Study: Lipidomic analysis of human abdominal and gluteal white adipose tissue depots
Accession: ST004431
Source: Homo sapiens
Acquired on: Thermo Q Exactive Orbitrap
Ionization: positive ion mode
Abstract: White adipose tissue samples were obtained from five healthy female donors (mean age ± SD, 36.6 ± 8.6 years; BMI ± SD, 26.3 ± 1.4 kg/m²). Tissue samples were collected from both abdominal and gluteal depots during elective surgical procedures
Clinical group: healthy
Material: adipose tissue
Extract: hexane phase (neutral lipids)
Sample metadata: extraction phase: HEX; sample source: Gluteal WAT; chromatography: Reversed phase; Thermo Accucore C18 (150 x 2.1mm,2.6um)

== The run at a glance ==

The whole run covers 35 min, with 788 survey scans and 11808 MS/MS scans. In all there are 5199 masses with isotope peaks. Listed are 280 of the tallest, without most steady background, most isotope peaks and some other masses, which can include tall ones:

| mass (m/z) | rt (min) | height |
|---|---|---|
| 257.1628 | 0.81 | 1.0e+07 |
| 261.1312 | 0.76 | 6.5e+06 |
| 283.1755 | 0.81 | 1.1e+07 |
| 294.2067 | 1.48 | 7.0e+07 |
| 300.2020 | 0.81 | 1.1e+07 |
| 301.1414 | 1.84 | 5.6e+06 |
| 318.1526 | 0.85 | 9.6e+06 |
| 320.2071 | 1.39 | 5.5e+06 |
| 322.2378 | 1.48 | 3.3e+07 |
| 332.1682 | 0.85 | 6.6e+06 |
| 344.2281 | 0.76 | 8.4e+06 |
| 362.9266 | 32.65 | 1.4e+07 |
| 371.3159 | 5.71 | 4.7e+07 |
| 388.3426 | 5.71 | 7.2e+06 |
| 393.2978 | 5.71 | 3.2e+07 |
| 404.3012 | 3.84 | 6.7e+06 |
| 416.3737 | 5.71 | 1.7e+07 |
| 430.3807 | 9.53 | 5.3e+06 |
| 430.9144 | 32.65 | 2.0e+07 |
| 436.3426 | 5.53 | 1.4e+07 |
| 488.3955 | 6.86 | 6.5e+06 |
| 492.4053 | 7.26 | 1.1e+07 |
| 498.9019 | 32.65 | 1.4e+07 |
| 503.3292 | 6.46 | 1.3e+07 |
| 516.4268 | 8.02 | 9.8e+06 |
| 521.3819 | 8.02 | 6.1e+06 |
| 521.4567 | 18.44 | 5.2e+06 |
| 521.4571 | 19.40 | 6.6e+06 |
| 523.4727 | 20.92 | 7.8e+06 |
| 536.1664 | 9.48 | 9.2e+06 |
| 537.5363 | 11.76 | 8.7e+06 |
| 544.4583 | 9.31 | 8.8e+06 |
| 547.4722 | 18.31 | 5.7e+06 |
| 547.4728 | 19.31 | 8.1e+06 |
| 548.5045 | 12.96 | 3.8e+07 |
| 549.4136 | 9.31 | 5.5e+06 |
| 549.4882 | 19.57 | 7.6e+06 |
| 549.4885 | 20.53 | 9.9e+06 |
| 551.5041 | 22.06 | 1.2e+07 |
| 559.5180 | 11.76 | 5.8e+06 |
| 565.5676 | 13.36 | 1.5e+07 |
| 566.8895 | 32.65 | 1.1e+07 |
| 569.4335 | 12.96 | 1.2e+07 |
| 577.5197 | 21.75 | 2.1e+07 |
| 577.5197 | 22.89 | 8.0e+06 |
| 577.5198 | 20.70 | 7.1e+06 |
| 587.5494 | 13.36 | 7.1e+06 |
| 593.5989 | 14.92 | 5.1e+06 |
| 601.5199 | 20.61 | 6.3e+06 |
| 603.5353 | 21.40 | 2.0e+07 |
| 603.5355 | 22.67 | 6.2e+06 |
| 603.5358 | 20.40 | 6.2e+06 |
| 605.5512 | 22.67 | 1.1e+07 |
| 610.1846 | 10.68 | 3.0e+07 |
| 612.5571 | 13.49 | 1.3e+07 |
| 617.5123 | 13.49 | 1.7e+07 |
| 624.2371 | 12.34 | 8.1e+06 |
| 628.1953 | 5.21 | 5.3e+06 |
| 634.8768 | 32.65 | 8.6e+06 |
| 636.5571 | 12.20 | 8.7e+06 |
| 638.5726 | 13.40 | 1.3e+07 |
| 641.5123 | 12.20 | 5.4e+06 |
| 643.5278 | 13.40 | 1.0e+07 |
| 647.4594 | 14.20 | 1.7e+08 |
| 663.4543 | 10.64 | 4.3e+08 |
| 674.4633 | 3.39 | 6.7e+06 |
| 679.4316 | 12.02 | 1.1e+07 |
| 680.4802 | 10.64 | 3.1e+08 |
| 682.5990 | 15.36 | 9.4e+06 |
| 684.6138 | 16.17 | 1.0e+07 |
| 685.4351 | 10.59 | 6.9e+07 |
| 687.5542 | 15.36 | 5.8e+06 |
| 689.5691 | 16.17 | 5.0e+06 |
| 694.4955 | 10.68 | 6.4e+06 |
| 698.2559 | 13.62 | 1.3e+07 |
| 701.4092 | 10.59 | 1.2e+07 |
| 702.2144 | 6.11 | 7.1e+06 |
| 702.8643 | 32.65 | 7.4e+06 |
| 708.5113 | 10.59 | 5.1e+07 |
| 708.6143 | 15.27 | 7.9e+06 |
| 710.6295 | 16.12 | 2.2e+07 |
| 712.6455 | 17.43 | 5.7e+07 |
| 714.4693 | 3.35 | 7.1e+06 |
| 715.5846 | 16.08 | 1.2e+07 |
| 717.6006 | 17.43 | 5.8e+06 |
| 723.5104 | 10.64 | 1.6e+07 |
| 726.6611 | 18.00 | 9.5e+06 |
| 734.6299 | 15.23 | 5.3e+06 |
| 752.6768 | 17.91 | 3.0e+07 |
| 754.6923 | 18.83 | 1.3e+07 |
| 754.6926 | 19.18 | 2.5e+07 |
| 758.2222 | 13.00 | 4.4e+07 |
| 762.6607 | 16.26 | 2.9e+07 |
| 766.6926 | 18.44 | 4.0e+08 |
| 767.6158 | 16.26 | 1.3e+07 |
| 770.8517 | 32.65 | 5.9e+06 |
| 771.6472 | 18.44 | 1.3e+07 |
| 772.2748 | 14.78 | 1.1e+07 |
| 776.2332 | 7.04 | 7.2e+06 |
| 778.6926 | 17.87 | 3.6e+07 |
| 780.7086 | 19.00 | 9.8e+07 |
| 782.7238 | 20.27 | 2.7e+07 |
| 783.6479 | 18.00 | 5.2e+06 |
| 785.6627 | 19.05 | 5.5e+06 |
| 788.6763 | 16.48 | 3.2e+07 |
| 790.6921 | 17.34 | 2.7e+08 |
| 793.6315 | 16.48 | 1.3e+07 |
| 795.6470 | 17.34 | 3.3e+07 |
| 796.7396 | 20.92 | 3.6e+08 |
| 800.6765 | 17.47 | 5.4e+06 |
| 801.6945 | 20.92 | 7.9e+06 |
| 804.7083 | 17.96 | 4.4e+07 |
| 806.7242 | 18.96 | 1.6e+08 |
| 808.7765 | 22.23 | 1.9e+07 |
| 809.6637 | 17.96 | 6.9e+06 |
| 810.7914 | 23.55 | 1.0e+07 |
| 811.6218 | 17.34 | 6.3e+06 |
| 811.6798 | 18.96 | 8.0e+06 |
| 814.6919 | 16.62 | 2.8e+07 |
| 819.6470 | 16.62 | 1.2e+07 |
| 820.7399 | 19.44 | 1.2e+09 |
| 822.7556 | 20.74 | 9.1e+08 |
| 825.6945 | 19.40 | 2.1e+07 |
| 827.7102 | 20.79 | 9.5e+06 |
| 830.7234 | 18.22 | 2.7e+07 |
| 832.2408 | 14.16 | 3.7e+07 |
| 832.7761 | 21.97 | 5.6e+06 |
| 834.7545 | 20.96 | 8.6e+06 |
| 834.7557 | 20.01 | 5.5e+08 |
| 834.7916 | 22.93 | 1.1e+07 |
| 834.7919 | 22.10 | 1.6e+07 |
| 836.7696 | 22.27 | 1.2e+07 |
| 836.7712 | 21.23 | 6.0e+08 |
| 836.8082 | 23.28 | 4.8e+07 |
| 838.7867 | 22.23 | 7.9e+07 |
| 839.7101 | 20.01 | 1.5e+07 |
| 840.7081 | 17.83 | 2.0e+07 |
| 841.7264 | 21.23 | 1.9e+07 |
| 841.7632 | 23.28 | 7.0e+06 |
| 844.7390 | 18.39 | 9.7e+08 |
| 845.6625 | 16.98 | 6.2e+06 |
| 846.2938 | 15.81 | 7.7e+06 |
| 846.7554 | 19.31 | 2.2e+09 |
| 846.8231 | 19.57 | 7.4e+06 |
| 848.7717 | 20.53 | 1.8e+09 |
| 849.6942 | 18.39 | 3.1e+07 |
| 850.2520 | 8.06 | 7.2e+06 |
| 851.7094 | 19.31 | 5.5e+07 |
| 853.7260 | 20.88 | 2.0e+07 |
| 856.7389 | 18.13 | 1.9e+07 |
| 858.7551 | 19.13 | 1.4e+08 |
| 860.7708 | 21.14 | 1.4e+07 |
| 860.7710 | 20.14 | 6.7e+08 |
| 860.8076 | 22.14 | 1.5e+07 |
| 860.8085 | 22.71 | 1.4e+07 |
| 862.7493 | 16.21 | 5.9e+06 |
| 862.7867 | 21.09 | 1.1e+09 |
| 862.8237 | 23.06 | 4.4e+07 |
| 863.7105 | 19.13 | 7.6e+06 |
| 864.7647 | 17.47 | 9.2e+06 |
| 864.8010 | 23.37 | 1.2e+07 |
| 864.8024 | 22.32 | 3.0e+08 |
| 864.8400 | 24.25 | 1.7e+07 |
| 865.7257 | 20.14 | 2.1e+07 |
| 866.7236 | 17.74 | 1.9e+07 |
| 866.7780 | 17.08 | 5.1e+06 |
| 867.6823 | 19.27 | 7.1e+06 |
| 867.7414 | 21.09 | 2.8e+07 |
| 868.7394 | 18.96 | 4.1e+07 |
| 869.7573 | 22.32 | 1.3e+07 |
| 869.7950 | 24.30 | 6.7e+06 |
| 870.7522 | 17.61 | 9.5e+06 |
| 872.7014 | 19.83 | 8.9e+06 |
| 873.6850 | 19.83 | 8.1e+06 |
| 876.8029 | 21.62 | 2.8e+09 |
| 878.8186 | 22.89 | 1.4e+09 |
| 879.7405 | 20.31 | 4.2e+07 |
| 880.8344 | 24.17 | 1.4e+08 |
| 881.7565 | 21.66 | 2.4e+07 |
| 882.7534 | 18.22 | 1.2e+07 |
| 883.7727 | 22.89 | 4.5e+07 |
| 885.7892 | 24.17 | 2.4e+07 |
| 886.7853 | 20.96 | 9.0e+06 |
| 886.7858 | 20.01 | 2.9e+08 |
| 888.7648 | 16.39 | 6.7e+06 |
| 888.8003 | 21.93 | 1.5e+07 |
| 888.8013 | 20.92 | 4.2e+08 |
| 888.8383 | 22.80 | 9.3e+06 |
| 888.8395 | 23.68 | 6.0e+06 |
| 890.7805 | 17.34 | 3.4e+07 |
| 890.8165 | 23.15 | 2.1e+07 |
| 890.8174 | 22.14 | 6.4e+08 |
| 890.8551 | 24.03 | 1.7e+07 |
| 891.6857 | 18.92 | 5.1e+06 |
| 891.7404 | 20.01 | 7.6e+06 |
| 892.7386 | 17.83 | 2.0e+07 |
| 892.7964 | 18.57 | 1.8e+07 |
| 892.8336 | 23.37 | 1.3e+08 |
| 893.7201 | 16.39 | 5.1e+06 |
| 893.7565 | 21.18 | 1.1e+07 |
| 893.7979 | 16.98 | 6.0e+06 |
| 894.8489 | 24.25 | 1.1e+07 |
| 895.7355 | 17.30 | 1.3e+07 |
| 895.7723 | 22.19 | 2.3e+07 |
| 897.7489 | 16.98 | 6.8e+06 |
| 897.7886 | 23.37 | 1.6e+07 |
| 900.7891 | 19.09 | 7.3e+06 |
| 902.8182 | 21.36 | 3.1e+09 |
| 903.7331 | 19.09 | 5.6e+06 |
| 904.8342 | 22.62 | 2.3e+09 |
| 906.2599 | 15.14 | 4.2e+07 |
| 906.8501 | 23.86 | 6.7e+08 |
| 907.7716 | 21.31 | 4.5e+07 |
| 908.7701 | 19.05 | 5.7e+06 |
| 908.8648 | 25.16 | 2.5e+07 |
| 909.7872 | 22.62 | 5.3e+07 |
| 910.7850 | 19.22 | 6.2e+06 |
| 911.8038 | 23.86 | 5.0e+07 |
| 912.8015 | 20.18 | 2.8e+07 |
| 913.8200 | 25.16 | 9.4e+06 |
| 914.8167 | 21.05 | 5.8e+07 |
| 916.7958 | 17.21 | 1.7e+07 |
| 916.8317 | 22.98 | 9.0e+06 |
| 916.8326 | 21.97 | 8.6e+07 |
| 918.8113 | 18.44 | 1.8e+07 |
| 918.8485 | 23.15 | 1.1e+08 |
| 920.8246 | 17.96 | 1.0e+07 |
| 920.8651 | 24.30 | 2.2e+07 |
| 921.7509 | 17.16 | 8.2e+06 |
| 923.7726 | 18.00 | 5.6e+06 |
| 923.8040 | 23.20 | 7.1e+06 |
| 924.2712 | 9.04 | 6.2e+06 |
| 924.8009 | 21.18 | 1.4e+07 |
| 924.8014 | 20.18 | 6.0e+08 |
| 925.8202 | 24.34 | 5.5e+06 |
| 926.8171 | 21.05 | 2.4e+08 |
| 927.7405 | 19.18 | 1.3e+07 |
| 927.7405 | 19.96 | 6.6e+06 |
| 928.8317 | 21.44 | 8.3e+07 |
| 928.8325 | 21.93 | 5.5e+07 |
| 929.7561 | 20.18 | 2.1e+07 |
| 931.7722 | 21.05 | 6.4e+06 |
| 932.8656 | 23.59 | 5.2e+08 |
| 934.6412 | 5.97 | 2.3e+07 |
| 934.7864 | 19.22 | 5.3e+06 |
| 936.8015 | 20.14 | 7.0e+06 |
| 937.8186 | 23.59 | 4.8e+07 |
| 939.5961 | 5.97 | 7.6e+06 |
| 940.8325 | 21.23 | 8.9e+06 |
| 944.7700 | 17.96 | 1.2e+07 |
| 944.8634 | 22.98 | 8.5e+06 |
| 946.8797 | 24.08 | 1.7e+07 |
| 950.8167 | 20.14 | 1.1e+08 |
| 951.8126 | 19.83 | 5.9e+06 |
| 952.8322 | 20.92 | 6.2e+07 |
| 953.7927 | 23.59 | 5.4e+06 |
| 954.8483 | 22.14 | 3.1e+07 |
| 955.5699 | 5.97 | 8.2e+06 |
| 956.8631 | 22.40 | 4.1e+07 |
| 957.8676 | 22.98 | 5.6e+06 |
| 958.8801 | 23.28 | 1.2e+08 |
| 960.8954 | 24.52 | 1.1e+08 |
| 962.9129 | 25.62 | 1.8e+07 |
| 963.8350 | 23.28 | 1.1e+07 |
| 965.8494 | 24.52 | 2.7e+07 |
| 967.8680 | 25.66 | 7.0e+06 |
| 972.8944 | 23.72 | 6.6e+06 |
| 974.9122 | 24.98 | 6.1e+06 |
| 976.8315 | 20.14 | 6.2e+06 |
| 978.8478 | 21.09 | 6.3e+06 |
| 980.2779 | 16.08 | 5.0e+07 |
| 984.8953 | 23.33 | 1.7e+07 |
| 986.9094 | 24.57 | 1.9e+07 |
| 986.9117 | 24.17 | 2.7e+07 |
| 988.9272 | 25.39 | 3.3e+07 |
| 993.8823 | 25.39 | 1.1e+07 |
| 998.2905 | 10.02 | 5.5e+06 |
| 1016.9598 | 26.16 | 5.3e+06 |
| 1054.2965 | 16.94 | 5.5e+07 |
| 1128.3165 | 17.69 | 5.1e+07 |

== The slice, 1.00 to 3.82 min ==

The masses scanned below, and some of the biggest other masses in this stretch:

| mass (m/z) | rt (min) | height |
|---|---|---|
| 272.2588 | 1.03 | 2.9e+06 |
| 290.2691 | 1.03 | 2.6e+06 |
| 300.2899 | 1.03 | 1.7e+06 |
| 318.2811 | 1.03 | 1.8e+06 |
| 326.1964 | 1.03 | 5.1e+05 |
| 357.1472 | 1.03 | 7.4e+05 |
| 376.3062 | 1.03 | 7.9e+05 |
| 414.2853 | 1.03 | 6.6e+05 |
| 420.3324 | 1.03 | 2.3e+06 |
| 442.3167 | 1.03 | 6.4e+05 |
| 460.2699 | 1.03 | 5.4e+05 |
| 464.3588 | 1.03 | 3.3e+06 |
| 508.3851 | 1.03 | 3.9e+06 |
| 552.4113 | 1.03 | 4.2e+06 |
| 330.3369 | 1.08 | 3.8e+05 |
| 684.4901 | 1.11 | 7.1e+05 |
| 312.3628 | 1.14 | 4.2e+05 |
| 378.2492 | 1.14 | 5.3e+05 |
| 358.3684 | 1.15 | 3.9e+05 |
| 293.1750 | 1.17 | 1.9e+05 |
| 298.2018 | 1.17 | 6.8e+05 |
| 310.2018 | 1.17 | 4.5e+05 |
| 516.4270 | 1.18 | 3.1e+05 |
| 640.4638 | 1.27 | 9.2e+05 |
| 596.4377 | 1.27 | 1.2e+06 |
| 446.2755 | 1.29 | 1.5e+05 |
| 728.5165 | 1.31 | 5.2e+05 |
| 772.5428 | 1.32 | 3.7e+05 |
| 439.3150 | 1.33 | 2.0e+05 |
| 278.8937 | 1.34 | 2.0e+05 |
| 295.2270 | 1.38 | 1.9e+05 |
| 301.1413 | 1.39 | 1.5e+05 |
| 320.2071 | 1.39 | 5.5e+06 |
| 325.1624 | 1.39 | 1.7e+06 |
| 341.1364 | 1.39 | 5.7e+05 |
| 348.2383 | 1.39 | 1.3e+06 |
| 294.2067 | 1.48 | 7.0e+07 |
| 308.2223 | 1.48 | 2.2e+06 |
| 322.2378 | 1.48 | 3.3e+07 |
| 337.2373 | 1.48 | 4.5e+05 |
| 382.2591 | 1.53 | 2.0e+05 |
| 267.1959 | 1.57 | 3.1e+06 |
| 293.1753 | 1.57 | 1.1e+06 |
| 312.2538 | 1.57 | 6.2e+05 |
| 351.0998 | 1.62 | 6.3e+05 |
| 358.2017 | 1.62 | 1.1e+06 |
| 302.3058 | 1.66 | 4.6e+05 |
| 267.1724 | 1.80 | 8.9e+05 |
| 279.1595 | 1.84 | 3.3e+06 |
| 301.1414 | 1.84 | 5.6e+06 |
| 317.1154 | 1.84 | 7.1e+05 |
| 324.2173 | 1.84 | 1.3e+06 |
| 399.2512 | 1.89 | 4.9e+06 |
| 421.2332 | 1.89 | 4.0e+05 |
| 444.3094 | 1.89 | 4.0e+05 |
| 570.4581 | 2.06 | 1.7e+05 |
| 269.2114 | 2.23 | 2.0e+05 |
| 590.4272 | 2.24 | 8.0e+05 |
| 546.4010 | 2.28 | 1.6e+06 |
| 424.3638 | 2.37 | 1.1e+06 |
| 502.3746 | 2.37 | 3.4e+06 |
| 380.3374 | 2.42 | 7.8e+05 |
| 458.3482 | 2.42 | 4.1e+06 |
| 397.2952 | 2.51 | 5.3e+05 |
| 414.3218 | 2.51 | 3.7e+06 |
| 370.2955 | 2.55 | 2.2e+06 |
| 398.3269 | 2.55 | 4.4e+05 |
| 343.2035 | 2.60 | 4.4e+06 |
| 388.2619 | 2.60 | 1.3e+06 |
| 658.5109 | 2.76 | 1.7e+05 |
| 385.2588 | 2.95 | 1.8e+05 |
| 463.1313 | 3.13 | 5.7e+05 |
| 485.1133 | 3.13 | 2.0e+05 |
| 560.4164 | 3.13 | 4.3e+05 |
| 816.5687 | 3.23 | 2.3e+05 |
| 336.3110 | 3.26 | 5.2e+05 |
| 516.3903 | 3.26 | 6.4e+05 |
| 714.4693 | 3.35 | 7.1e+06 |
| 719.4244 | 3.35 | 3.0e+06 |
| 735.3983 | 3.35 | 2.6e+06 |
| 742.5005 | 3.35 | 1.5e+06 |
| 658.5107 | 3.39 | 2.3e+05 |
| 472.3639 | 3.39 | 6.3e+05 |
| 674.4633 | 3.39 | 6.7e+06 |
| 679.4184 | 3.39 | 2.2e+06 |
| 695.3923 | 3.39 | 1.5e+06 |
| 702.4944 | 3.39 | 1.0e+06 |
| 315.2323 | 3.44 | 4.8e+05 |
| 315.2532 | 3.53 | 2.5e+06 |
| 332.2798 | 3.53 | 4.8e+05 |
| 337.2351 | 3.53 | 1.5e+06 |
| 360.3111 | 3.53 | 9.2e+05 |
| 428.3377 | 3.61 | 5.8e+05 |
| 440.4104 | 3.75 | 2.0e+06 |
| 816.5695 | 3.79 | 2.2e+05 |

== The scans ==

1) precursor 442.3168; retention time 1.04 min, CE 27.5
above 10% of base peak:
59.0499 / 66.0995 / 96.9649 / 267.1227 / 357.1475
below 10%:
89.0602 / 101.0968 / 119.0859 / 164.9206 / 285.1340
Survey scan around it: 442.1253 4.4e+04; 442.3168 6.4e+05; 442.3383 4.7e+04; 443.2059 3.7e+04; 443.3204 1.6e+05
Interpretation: Tentative composition C24H44NO6+. This ion alone may not settle the call. Much of the strong signal is not assigned to this ion.

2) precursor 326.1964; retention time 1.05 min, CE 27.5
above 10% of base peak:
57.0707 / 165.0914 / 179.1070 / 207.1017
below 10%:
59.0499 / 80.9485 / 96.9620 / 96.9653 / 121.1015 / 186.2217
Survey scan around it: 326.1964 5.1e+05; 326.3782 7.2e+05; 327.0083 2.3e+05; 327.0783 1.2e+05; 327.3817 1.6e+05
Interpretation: Ion C17H28NO5+, likely [M+NH4]+ of C17H24O5; structure open. The spectrum may be mixed.
Annotated peaks: 207.1017 C12H15O3+; 179.1070 C11H15O2+; 165.0914 C10H13O2+; 59.0499 C3H7O+; 57.0707 C4H9+

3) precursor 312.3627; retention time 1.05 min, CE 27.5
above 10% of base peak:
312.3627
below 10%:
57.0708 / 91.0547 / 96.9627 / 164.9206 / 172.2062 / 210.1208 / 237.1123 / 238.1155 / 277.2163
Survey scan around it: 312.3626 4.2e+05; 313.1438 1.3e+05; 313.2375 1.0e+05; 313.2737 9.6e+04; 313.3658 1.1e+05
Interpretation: Tentative composition C21H46N+.

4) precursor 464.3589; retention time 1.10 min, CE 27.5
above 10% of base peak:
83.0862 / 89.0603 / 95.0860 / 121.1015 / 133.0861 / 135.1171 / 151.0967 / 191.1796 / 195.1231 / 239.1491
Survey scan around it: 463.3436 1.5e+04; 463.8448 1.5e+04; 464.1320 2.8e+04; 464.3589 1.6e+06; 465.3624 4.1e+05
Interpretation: Tentative composition C24H50NO7+. The call may need more than this one scan.
Ranked candidates for C24H46O7 [M+NH4]+: Tetraethylene glycol di(2-ethylhexanoate), CCCCC(CC)C(=O)OCCOCCOCCOCCOC(=O)C(CC)CCCC (48%); 2-[2-[2-(2-octanoyloxyethoxy)ethoxy]ethoxy]ethyl octanoate, CCCCCCCC(=O)OCCOCCOCCOCCOC(=O)CCCCCCC (3%); other (49%)
Annotated peaks: 239.1491 C10H23O6+; 195.1231 C8H19O5+; 191.1796 C14H23+; 151.0967 C6H15O4+; 95.0860 C7H11+; 83.0862 C6H11+

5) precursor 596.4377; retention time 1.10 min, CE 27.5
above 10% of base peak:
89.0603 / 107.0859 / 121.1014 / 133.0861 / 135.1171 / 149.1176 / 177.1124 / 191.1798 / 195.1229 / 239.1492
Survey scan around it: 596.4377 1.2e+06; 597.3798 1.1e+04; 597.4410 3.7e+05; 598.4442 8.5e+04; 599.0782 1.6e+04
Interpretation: Tentative composition C30H62NO10+.
Annotated peaks: 239.1492 C10H23O6+; 195.1229 C8H19O5+; 191.1798 C14H23+; 177.1124 C8H17O4+; 149.1176 C7H17O3+; 133.0861 C6H13O3+; 107.0859 C8H11+; 89.0603 C4H9O2+

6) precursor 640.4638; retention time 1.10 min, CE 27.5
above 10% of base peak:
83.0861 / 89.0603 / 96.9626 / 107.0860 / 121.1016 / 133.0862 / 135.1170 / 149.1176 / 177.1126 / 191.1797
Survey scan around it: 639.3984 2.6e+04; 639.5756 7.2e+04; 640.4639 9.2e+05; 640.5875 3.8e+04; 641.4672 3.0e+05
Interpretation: Tentative composition C32H66NO11+. The call may need more than this one scan.
Annotated peaks: 191.1797 C14H23+; 177.1126 C8H17O4+; 149.1176 C7H17O3+; 133.0862 C6H13O3+; 107.0860 C8H11+; 89.0603 C4H9O2+; 83.0861 C6H11+

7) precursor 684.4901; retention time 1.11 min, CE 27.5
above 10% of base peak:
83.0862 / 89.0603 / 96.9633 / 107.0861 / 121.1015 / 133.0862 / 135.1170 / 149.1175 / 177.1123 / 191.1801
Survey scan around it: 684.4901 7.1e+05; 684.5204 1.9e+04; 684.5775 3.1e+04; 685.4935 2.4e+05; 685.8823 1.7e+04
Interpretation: Tentative composition C34H70NO12+.
Ranked candidates for C34H66O12 [M+NH4]+: CC(C)CC(C)(C#CC(C)(CC(C)C)OCCOCCOCCOCCOCCO)OCCOCCOCCOCCOCCO (34%); other (66%)
Annotated peaks: 191.1801 C14H23+; 177.1123 C8H17O4+; 149.1175 C7H17O3+; 133.0862 C6H13O3+; 107.0861 C8H11+; 89.0603 C4H9O2+; 83.0862 C6H11+

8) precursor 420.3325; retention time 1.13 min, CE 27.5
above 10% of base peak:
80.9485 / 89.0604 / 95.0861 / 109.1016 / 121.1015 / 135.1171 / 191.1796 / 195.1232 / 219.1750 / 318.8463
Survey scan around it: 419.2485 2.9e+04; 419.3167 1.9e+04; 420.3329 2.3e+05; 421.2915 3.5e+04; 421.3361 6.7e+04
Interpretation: Ion C22H46NO6+, likely [M+NH4]+ of C22H42O6; structure open. A better scan would help confirm this.
Annotated peaks: 219.1750 C15H23O+; 195.1232 C8H19O5+; 191.1796 C14H23+; 109.1016 C8H13+; 95.0861 C7H11+

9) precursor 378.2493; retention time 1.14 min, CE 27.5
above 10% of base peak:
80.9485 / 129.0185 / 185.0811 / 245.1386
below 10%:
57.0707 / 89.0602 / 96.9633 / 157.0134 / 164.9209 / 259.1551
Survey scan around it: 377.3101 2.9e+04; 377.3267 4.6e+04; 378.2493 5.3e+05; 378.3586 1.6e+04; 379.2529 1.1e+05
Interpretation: [M+NH4]+ of C18H32O7, probably Tributyl citrate, CCCCOC(=O)CC(O)(CC(=O)OCCCC)C(=O)OCCCC. Likely class: Carboxylic acids and derivatives.
Ranked candidates for C18H32O7 [M+NH4]+: Tributyl citrate, CCCCOC(=O)CC(O)(CC(=O)OCCCC)C(=O)OCCCC (72%); tris(2-methylpropyl) 2-hydroxypropane-1,2,3-tricarboxylate, CC(C)COC(=O)CC(O)(CC(=O)OCC(C)C)C(=O)OCC(C)C (5%); dibutyl 2-(1-butylperoxyethenyl)-2-hydroxybutanedioate, C=C(OOCCCC)C(O)(CC(=O)OCCCC)C(=O)OCCCC (3%); other (20%)
Annotated peaks: 245.1386 C12H21O5+ (*C(O)(CC(=O)OCCCC)C(=O)OCCCC); 185.0811 C9H13O4+; 157.0134 C6H5O5+; 129.0185 C5H5O4+

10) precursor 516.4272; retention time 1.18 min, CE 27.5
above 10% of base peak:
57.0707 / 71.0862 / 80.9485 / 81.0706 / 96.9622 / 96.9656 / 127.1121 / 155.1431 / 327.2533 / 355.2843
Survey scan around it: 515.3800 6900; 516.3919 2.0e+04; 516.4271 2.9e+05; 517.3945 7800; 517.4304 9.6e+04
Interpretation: Composition C29H58NO6+; not identified further. Likely class: Glycerolipids.
Annotated peaks: 327.2533 C19H35O4+; 155.1431 C10H19O+; 127.1121 C8H15O+; 81.0706 C6H9+; 71.0862 C5H11+; 57.0707 C4H9+

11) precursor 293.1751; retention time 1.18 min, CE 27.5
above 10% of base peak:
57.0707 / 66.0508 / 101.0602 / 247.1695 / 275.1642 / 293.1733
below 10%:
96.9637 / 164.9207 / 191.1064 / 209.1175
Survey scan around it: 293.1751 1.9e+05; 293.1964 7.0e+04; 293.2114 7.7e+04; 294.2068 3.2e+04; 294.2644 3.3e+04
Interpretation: Ion C17H25O4+, likely [M+H]+ of C17H24O4; structure open. The spectrum may be mixed.
Annotated peaks: 293.1733 C17H25O4+ (precursor); 247.1695 C16H23O2+ (loss of CH2O2); 209.1175 C12H17O3+ (loss of C5H8O); 101.0602 C5H9O2+; 57.0707 C4H9+

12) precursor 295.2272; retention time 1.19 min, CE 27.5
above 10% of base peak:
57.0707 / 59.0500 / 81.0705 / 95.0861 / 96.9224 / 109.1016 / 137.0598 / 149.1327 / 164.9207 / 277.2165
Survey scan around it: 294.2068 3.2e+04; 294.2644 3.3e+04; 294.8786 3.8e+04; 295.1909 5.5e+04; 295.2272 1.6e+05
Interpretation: Ion C18H31O3+, likely [M+H]+ of C18H30O3; structure open. The spectrum may be mixed.
Annotated peaks: 277.2165 C18H29O2+ (loss of H2O); 149.1327 C11H17+; 137.0598 C8H9O2+; 109.1016 C8H13+; 95.0861 C7H11+; 81.0705 C6H9+; 59.0500 C3H7O+; 57.0707 C4H9+

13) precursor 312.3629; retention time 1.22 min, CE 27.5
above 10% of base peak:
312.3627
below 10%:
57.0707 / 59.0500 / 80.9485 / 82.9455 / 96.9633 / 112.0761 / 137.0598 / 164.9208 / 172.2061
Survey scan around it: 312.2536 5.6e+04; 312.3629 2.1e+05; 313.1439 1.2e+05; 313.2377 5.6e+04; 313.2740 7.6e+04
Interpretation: Tentative composition C21H46N+. A better scan would help confirm this.

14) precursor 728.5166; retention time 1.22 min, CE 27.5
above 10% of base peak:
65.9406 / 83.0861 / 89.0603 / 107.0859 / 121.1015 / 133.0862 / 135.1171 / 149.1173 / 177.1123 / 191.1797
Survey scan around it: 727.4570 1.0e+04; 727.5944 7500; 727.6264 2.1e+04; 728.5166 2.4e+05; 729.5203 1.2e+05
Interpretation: Tentative composition C36H74NO13+. The call may need more than this one scan.
Ranked candidates for C36H70O13 [M+NH4]+: CCCCCCCCCC(=O)OCCOCCOCCOCCOCCOCCOCCOCCOCCOCCOC(=O)CCCCC (12%); CCCCC(CC)C(=O)OCCOCCOCCOCCOCCOCCOCCOCCOCCOCCOC(=O)C(CC)CCCC (8%); CCCCCCCC(=O)OCCOCCOCCOCCOCCOCCOCCOCCOCCOCCOC(=O)C(CC)CCCC (4%); other (76%)
Annotated peaks: 191.1797 C14H23+; 177.1123 C8H17O4+; 149.1173 C7H17O3+; 133.0862 C6H13O3+; 107.0859 C8H11+; 89.0603 C4H9O2+; 83.0861 C6H11+

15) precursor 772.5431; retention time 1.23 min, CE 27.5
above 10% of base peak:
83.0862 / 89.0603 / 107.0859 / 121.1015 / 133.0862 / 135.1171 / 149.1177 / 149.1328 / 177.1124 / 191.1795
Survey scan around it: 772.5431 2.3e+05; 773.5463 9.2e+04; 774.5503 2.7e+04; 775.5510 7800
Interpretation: Tentative composition C38H78NO14+. The call may need more than this one scan.
Annotated peaks: 191.1795 C14H23+; 177.1124 C8H17O4+; 149.1328 C11H17+; 149.1177 C7H17O3+; 133.0862 C6H13O3+; 107.0859 C8H11+; 89.0603 C4H9O2+; 83.0862 C6H11+

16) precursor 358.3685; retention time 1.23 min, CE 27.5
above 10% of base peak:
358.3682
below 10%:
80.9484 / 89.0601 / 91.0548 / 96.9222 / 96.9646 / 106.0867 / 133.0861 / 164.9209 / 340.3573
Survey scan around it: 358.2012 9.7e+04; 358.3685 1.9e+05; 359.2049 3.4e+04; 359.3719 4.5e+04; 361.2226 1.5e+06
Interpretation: Composition C22H48NO2+; not identified further. A better scan would help confirm this. The spectrum may be mixed.

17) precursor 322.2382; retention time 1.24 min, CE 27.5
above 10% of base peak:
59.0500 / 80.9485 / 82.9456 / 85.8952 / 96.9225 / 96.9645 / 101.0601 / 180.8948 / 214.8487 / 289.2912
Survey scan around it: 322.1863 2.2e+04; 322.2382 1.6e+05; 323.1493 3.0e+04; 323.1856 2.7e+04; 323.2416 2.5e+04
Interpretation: Composition C19H32NO3+; not identified further. A better scan would help confirm this. Much of the strong signal is not assigned to this ion.

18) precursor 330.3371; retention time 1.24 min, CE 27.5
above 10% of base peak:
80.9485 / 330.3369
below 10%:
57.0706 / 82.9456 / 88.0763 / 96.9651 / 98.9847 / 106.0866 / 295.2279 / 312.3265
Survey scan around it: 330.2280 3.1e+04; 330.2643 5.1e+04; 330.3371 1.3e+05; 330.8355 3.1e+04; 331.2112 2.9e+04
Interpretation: Tentative composition C20H44NO2+. The spectrum may be mixed.

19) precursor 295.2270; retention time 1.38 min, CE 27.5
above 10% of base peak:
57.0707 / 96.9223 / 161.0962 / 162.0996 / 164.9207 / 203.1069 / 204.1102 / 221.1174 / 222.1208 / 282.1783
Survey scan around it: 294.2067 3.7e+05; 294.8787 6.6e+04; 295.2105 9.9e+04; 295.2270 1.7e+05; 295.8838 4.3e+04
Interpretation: Composition C18H31O3+; not identified further. A better scan would help confirm this. Much of the strong signal is not assigned to this ion. The spectrum may be mixed.

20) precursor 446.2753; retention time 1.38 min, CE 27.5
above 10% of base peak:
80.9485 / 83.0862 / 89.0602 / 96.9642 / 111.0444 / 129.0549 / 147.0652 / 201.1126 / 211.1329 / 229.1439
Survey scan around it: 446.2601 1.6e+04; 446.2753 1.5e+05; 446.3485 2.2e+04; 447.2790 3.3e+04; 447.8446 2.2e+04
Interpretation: Ion C22H40NO8+, likely [M+NH4]+ of C22H36O8; structure open.
Ranked candidates for C22H36O8 [M+NH4]+: O=C1CCCCC(=O)OCCCCOC(=O)CCCCC(=O)OCCCCCCO1 (in silico) (10%); CC1(C)COC(=O)CCCCC(=O)OCC(C)(C)COC(=O)CCCCC(=O)OC1 (6%); other (84%)
Annotated peaks: 229.1439 C12H21O4+; 211.1329 C12H19O3+; 201.1126 C10H17O4+; 147.0652 C6H11O4+; 129.0549 C6H9O3+; 111.0444 C6H7O2+; 89.0602 C4H9O2+; 83.0862 C6H11+

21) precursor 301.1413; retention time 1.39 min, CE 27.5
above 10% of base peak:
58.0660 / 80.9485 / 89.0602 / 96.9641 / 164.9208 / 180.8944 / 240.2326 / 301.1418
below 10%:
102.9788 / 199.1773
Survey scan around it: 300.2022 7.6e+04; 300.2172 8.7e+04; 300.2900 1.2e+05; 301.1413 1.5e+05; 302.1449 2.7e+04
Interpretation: Composition C16H22NaO4+; not identified further. This ion alone may not settle the call. Much of the strong signal is not assigned to this ion. The spectrum may be mixed.

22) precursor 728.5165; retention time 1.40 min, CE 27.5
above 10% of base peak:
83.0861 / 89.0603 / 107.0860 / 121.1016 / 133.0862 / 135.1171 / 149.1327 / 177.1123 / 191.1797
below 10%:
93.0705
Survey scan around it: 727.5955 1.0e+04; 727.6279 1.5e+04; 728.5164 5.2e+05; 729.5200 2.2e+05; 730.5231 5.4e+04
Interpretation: Tentative composition C36H74NO13+. The call may need more than this one scan.
Ranked candidates for C36H70O13 [M+NH4]+: CCCCCCCCCC(=O)OCCOCCOCCOCCOCCOCCOCCOCCOCCOCCOC(=O)CCCCC (12%); CCCCC(CC)C(=O)OCCOCCOCCOCCOCCOCCOCCOCCOCCOCCOC(=O)C(CC)CCCC (8%); CCCCCCCC(=O)OCCOCCOCCOCCOCCOCCOCCOCCOCCOCCOC(=O)C(CC)CCCC (4%); other (76%)
Annotated peaks: 191.1797 C14H23+; 177.1123 C8H17O4+; 149.1327 C11H17+; 133.0862 C6H13O3+; 107.0860 C8H11+; 93.0705 C7H9+; 89.0603 C4H9O2+; 83.0861 C6H11+

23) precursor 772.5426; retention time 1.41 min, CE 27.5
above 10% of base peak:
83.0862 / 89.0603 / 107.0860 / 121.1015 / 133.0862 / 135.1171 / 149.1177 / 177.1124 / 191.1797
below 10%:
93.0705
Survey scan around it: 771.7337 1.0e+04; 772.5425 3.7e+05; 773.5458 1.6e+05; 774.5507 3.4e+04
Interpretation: Tentative composition C38H78NO14+. The call may need more than this one scan.
Annotated peaks: 191.1797 C14H23+; 177.1124 C8H17O4+; 149.1177 C7H17O3+; 133.0862 C6H13O3+; 107.0860 C8H11+; 93.0705 C7H9+; 89.0603 C4H9O2+; 83.0862 C6H11+

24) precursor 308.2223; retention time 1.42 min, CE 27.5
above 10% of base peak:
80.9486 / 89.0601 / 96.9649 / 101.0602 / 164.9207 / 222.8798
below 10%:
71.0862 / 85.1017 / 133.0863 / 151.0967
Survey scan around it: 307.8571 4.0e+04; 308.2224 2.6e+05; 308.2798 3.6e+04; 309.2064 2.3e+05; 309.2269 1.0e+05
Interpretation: Tentative composition C18H30NO3+. This ion alone may not settle the call. Much of the strong signal is not assigned to this ion.

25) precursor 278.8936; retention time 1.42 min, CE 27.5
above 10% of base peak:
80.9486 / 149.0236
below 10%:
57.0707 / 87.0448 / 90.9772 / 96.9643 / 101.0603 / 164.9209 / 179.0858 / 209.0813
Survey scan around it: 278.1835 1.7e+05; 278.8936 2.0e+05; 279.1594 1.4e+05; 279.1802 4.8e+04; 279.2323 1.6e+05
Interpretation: Low-mass fragments fit 57.0707 C4H9+. Formula: undetermined. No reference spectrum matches. The spectrum may be mixed.

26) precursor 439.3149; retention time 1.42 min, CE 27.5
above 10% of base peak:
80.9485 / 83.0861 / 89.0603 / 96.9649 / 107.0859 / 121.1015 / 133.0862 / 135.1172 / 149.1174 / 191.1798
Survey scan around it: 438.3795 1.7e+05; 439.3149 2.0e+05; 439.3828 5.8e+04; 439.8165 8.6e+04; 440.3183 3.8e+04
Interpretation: Low-mass fragments fit 149.1174 C7H17O3+, 133.0862 C6H13O3+, 107.0859 C8H11+, 89.0603 C4H9O2+, 83.0861 C6H11+. Often a marker: 133.0862 (polyethylene glycol unit), 89.0603 (polyethylene glycol unit); isomers are possible. Formula: undetermined. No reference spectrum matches.

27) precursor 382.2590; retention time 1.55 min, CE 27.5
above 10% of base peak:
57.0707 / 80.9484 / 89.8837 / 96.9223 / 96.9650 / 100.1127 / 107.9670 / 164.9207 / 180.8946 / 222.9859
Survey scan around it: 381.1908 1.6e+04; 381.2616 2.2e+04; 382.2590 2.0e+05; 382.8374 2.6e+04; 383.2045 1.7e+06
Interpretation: Low-mass fragments fit 100.1127 C6H14N+, 57.0707 C4H9+. Formula: undetermined. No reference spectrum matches.

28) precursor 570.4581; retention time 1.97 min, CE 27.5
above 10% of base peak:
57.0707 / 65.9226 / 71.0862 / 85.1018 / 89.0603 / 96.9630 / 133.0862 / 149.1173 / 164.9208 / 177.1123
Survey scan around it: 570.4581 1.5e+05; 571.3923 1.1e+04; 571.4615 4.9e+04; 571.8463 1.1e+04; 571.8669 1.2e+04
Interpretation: Ion C29H64NO9+, likely [M+NH4]+ of C29H60O9; structure open. Likely class: Organooxygen compounds.
Ranked candidates for C29H60O9 [M+NH4]+: CCCCCCCCCCCCCOCCOCCOCCOCCOCCOCCOCCOCCO (12%); CCCCCCCCCCCC(C)OCCOCCOCCOCCOCCOCCOCCOCCO (10%); CCCCCCCCCCOCCOCCOCCOCCOCCOCCOCCOCCOC(C)C (5%); CC(C)CCCCCCCCCCOCCOCCOCCOCCOCCOCCOCCOCCO (3%); other (70%)
Annotated peaks: 177.1123 C8H17O4+; 149.1173 C7H17O3+; 133.0862 C6H13O3+; 89.0603 C4H9O2+; 85.1018 C6H13+; 71.0862 C5H11+; 57.0707 C4H9+

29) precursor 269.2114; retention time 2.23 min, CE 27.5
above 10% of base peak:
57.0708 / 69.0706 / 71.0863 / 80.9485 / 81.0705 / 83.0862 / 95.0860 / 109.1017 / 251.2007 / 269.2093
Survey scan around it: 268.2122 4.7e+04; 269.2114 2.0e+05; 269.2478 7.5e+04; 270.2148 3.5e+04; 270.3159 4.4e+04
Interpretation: Mass differences fit H2O to 251.2007. Low-mass fragments fit 109.1017 C8H13+, 95.0860 C7H11+, 83.0862 C6H11+, 81.0705 C6H9+, 71.0863 C5H11+, 69.0706 C5H9+. Formula: undetermined. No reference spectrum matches.

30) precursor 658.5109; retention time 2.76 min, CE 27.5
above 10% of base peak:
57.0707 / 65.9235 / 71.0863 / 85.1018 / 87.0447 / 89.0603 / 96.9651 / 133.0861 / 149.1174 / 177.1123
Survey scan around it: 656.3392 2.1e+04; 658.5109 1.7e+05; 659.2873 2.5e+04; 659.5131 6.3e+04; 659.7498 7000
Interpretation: Ion C33H72NO11+, likely [M+NH4]+ of C33H68O11; structure open. Likely class: Organooxygen compounds.
Ranked candidates for C33H68O11 [M+NH4]+: C13-Alcohol-10-ethoxylate, CCCCCCCCCCCCCOCCOCCOCCOCCOCCOCCOCCOCCOCCOCCO (45%); CC(C)CCCCCCCCCCOCCOCCOCCOCCOCCOCCOCCOCCOCCOCCO (7%); CCCCCCCCCCCCOCCOCCCOCCOCCOCCOCCOCCOCCOCCOCCO (5%); other (43%)
Annotated peaks: 177.1123 C8H17O4+; 149.1174 C7H17O3+; 133.0861 C6H13O3+; 89.0603 C4H9O2+; 87.0447 C4H7O2+; 85.1018 C6H13+; 71.0863 C5H11+; 57.0707 C4H9+

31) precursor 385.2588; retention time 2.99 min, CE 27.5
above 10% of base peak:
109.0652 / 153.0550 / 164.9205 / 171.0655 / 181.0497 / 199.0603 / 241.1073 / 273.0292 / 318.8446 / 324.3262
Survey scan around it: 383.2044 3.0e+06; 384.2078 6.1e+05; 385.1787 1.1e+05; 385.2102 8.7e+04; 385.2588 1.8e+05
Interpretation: Low-mass fragments fit 153.0550 C8H9O3+, 109.0652 C7H9O+. Formula: undetermined. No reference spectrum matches. The spectrum may be mixed.

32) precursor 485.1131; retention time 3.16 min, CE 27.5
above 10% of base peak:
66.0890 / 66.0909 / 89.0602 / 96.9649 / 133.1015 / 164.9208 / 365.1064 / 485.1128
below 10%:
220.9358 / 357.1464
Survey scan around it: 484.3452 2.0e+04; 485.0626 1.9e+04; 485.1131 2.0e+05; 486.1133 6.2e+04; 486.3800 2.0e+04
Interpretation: Tentative composition C23H21F3N2NaO3S+. This ion alone may not settle the call.

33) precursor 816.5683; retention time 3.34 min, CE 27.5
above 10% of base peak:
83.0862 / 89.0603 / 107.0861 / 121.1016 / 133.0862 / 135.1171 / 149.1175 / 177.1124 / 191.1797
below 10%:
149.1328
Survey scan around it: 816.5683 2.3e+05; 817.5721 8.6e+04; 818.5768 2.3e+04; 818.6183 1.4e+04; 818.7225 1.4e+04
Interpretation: Tentative composition C40H82NO15+. The call may need more than this one scan.
Ranked candidates for C40H78O15 [M+NH4]+: CCCCCCCC(=O)OCCOCCOCCOCCOCCOCCOCCOCCOCCOCCOCCOCCOC(=O)CCCCCCC (31%); CCCCCCCCCC(=O)OCCOCCOCCOCCOCCOCCOCCOCCOCCOCCOCCOCCOC(=O)CCCCC (8%); CCCCC(CC)C(=O)OCCOCCOCCOCCOCCOCCOCCOCCOCCOCCOCCOCCOC(=O)C(CC)CCCC (8%); CCCCCCCC(=O)OCCOCCOCCOCCOCCOCCOCCOCCOCCOCCOCCOCCOC(=O)C(CC)CCCC (6%); other (47%)
Annotated peaks: 191.1797 C14H23+; 177.1124 C8H17O4+; 149.1328 C11H17+; 149.1175 C7H17O3+; 133.0862 C6H13O3+; 107.0861 C8H11+; 89.0603 C4H9O2+; 83.0862 C6H11+

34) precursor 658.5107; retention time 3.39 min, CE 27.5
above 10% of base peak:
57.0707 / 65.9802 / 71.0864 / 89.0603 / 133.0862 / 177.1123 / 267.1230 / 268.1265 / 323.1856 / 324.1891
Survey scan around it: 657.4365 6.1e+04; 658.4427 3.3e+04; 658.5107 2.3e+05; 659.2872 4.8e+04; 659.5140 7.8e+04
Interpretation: Ion C33H72NO11+, likely [M+NH4]+ of C33H68O11; structure open. Likely class: Organooxygen compounds.
Ranked candidates for C33H68O11 [M+NH4]+: C13-Alcohol-10-ethoxylate, CCCCCCCCCCCCCOCCOCCOCCOCCOCCOCCOCCOCCOCCOCCO (45%); CCCCCCCCCCOCCOCCOCCOCCOCCOCCOCCOCCOCCOCCOC(C)C (10%); CCCCCCCCCCCCOCCOCCCOCCOCCOCCOCCOCCOCCOCCOCCO (6%); CC(C)CCCCCCCCCCOCCOCCOCCOCCOCCOCCOCCOCCOCCOCCO (3%); other (36%)
Annotated peaks: 323.1856 C18H27O5+; 267.1230 C14H19O5+; 177.1123 C8H17O4+; 133.0862 C6H13O3+; 89.0603 C4H9O2+; 71.0864 C5H11+; 57.0707 C4H9+

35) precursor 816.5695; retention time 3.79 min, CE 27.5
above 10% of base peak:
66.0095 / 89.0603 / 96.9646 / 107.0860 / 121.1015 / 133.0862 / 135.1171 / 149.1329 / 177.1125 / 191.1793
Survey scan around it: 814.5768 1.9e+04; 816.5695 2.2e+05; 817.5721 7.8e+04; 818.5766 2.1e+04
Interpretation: Tentative composition C40H82NO15+. The call may need more than this one scan.
Ranked candidates for C40H78O15 [M+NH4]+: CCCCCCCC(=O)OCCOCCOCCOCCOCCOCCOCCOCCOCCOCCOCCOCCOC(=O)CCCCCCC (31%); CCCCCCCCCC(=O)OCCOCCOCCOCCOCCOCCOCCOCCOCCOCCOCCOCCOC(=O)CCCCC (8%); CCCCC(CC)C(=O)OCCOCCOCCOCCOCCOCCOCCOCCOCCOCCOCCOCCOC(=O)C(CC)CCCC (8%); CCCCCCCC(=O)OCCOCCOCCOCCOCCOCCOCCOCCOCCOCCOCCOCCOC(=O)C(CC)CCCC (6%); other (47%)
Annotated peaks: 191.1793 C14H23+; 177.1125 C8H17O4+; 149.1329 C11H17+; 133.0862 C6H13O3+; 107.0860 C8H11+; 89.0603 C4H9O2+; 66.0095 C4H2O+•

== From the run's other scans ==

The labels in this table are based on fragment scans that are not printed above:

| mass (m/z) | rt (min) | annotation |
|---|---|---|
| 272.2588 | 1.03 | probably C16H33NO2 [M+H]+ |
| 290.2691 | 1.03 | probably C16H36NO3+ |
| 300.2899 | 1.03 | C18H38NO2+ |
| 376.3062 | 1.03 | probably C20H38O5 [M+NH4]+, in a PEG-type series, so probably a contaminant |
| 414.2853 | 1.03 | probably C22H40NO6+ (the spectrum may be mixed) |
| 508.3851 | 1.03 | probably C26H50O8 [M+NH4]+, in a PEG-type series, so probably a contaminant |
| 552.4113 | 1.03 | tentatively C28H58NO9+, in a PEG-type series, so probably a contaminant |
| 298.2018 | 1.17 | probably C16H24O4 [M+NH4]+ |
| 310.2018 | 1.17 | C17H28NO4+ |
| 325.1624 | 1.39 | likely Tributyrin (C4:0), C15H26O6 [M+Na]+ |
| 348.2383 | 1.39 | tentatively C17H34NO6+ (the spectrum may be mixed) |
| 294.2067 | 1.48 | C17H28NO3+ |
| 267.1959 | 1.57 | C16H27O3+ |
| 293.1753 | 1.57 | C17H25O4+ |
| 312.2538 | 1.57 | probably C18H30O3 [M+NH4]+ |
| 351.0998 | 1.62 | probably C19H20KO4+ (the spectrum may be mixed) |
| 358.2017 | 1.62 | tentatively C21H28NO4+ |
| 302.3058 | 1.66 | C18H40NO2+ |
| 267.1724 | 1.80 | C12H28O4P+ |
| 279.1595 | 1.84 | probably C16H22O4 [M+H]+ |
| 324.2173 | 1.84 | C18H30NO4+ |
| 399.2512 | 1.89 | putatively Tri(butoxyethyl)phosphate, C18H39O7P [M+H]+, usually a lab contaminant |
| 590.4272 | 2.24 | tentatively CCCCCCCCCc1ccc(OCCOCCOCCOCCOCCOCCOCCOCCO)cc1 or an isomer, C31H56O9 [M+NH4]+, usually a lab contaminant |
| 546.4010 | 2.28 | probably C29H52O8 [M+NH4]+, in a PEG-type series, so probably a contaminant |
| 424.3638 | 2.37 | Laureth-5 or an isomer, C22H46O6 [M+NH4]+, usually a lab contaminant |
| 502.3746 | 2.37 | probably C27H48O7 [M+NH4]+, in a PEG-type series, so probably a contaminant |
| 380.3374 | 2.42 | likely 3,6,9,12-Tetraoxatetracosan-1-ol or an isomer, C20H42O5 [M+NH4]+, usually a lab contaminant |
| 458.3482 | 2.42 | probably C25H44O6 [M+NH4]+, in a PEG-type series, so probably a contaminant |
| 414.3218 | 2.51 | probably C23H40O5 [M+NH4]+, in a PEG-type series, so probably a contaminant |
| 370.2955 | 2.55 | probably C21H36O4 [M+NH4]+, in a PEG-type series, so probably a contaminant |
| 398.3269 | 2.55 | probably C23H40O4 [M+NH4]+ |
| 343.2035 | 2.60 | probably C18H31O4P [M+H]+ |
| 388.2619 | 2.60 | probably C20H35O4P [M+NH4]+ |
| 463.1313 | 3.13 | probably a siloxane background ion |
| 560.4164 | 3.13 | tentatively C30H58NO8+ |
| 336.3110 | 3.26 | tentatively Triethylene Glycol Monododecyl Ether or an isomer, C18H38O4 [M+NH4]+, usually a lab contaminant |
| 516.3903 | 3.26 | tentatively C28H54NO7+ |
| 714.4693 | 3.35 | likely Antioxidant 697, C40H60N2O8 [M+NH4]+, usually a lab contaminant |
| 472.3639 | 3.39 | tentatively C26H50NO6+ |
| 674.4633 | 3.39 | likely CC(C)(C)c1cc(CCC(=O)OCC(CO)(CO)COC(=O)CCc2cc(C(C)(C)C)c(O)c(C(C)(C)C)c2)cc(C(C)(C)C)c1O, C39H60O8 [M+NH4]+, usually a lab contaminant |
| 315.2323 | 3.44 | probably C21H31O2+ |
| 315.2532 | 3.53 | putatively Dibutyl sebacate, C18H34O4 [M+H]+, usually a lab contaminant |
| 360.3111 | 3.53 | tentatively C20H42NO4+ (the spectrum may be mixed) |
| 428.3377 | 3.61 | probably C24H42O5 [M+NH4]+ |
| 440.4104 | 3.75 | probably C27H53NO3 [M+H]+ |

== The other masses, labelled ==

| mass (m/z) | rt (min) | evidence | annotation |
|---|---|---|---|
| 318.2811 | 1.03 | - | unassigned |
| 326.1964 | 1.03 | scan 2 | probably C17H24O5 [M+NH4]+ (the spectrum may be mixed) |
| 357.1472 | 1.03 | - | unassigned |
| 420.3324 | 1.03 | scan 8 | probably C22H42O6 [M+NH4]+, in a PEG-type series, so probably a contaminant |
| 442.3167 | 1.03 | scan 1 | tentatively C24H44NO6+ (the spectrum may be mixed) |
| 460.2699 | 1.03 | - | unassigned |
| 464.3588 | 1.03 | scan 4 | tentatively C24H50NO7+, in a PEG-type series, so probably a contaminant |
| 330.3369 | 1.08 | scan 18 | tentatively C20H44NO2+ (the spectrum may be mixed) |
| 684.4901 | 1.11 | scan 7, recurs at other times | tentatively C34H70NO12+ (perhaps background, or a peak's tail) |
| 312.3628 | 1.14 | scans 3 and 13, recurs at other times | tentatively C21H46N+ (perhaps background, or a peak's tail) |
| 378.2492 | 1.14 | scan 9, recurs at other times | likely Tributyl citrate, C18H32O7 [M+NH4]+, usually a lab contaminant (perhaps background, or a peak's tail) |
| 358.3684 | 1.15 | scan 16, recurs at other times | probably C22H48NO2+ (the spectrum may be mixed) (perhaps background, or a peak's tail) |
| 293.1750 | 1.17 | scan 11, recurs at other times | probably C17H24O4 [M+H]+ (the spectrum may be mixed) (perhaps background, or a peak's tail) |
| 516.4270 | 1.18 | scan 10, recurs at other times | C29H58NO6+ (perhaps background, or a peak's tail) |
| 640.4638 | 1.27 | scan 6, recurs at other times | tentatively C32H66NO11+ (perhaps background, or a peak's tail) |
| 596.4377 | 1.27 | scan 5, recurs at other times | tentatively C30H62NO10+ (perhaps background, or a peak's tail) |
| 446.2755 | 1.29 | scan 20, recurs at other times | probably C22H36O8 [M+NH4]+ (perhaps background, or a peak's tail) |
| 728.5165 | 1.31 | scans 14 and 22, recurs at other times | tentatively C36H74NO13+ (perhaps background, or a peak's tail) |
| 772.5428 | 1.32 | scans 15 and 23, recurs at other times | tentatively C38H78NO14+ (perhaps background, or a peak's tail) |
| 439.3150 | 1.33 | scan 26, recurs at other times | unassigned (perhaps background, or a peak's tail) |
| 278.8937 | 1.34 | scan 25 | unassigned |
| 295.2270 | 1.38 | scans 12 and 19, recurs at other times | probably C18H30O3 [M+H]+ (the spectrum may be mixed) (perhaps background, or a peak's tail) |
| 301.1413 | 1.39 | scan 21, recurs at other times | probably C16H22NaO4+ (the spectrum may be mixed) (perhaps background, or a peak's tail) |
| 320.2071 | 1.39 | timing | probably [M+NH4]+ of the molecule that gives 325.1624 (likely Tributyrin (C4:0)) |
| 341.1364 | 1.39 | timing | probably [M+K]+ of the molecule that gives 325.1624 (likely Tributyrin (C4:0)) |
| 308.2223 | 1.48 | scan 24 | tentatively C18H30NO3+ (the spectrum may be mixed) |
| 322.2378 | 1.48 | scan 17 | probably C19H32NO3+ (the spectrum may be mixed) |
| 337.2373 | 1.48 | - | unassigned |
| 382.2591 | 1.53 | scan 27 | unassigned |
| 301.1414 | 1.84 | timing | probably [M+Na]+ of the molecule that gives 279.1595 (C16H22O4) |
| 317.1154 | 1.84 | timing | probably [M+K]+ of the molecule that gives 279.1595 (C16H22O4) |
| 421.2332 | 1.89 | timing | probably [M+Na]+ of the molecule that gives 399.2512 (putatively Tri(butoxyethyl)phosphate), usually a lab contaminant |
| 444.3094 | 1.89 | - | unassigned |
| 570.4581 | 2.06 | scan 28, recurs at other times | probably C29H60O9 [M+NH4]+ (perhaps background, or a peak's tail) |
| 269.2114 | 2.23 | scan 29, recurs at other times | unassigned (perhaps background, or a peak's tail) |
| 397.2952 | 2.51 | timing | probably [M+H]+ of the molecule that gives 414.3218 (C23H40O5), in a PEG-type series, so probably a contaminant |
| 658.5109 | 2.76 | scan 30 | probably C33H68O11 [M+NH4]+ |
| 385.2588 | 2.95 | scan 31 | unassigned |
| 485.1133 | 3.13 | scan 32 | tentatively C23H21F3N2NaO3S+ |
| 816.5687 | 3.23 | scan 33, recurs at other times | tentatively C40H82NO15+ (perhaps background, or a peak's tail) |
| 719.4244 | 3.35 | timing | probably [M+Na]+ of the molecule that gives 714.4693 (likely Antioxidant 697), usually a lab contaminant |
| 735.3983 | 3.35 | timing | probably [M+K]+ of the molecule that gives 714.4693 (likely Antioxidant 697), usually a lab contaminant |
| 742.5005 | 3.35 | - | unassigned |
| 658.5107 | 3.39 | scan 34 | probably C33H68O11 [M+NH4]+ |
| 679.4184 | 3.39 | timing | probably [M+Na]+ of the molecule that gives 674.4633 (C39H60O8), usually a lab contaminant |
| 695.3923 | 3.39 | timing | probably [M+K]+ of the molecule that gives 674.4633 (C39H60O8), usually a lab contaminant |
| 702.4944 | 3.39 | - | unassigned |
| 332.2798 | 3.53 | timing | probably [M+NH4]+ of the molecule that gives 315.2532 (putatively Dibutyl sebacate), usually a lab contaminant |
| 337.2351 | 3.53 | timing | probably [M+Na]+ of the molecule that gives 315.2532 (putatively Dibutyl sebacate), usually a lab contaminant |
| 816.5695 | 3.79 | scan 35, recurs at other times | tentatively C40H82NO15+ (perhaps background, or a peak's tail) |

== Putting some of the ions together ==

- At 1.39 min, 3 masses probably come from one molecule, likely Tributyrin (C4:0) (C15H26O6): 325.1624 [M+Na]+, 320.2071 [M+NH4]+ and 341.1364 [M+K]+.
- At 1.84 min, 3 masses probably come from one molecule, C16H22O4: 279.1595 [M+H]+, 301.1414 [M+Na]+ and 317.1154 [M+K]+.
- At 1.89 min, 2 masses probably come from one molecule, putatively Tri(butoxyethyl)phosphate (C18H39O7P), usually a lab contaminant: 399.2512 [M+H]+ and 421.2332 [M+Na]+.
- At 2.51 min, 2 masses probably come from one molecule, C23H40O5, in a PEG-type series, so probably a contaminant: 414.3218 [M+NH4]+ and 397.2952 [M+H]+.
- At 3.35 min, 3 masses probably come from one molecule, likely Antioxidant 697 (C40H60N2O8), usually a lab contaminant: 714.4693 [M+NH4]+, 719.4244 [M+Na]+ and 735.3983 [M+K]+.
- At 3.39 min, 3 masses probably come from one molecule, likely CC(C)(C)c1cc(CCC(=O)OCC(CO)(CO)COC(=O)CCc2cc(C(C)(C)C)c(O)c(C(C)(C)C)c2)cc(C(C)(C)C)c1O (C39H60O8), usually a lab contaminant: 674.4633 [M+NH4]+, 679.4184 [M+Na]+ and 695.3923 [M+K]+.
- At 3.53 min, 3 masses probably come from one molecule, putatively Dibutyl sebacate (C18H34O4), usually a lab contaminant: 315.2532 [M+H]+, 337.2351 [M+Na]+ and 332.2798 [M+NH4]+.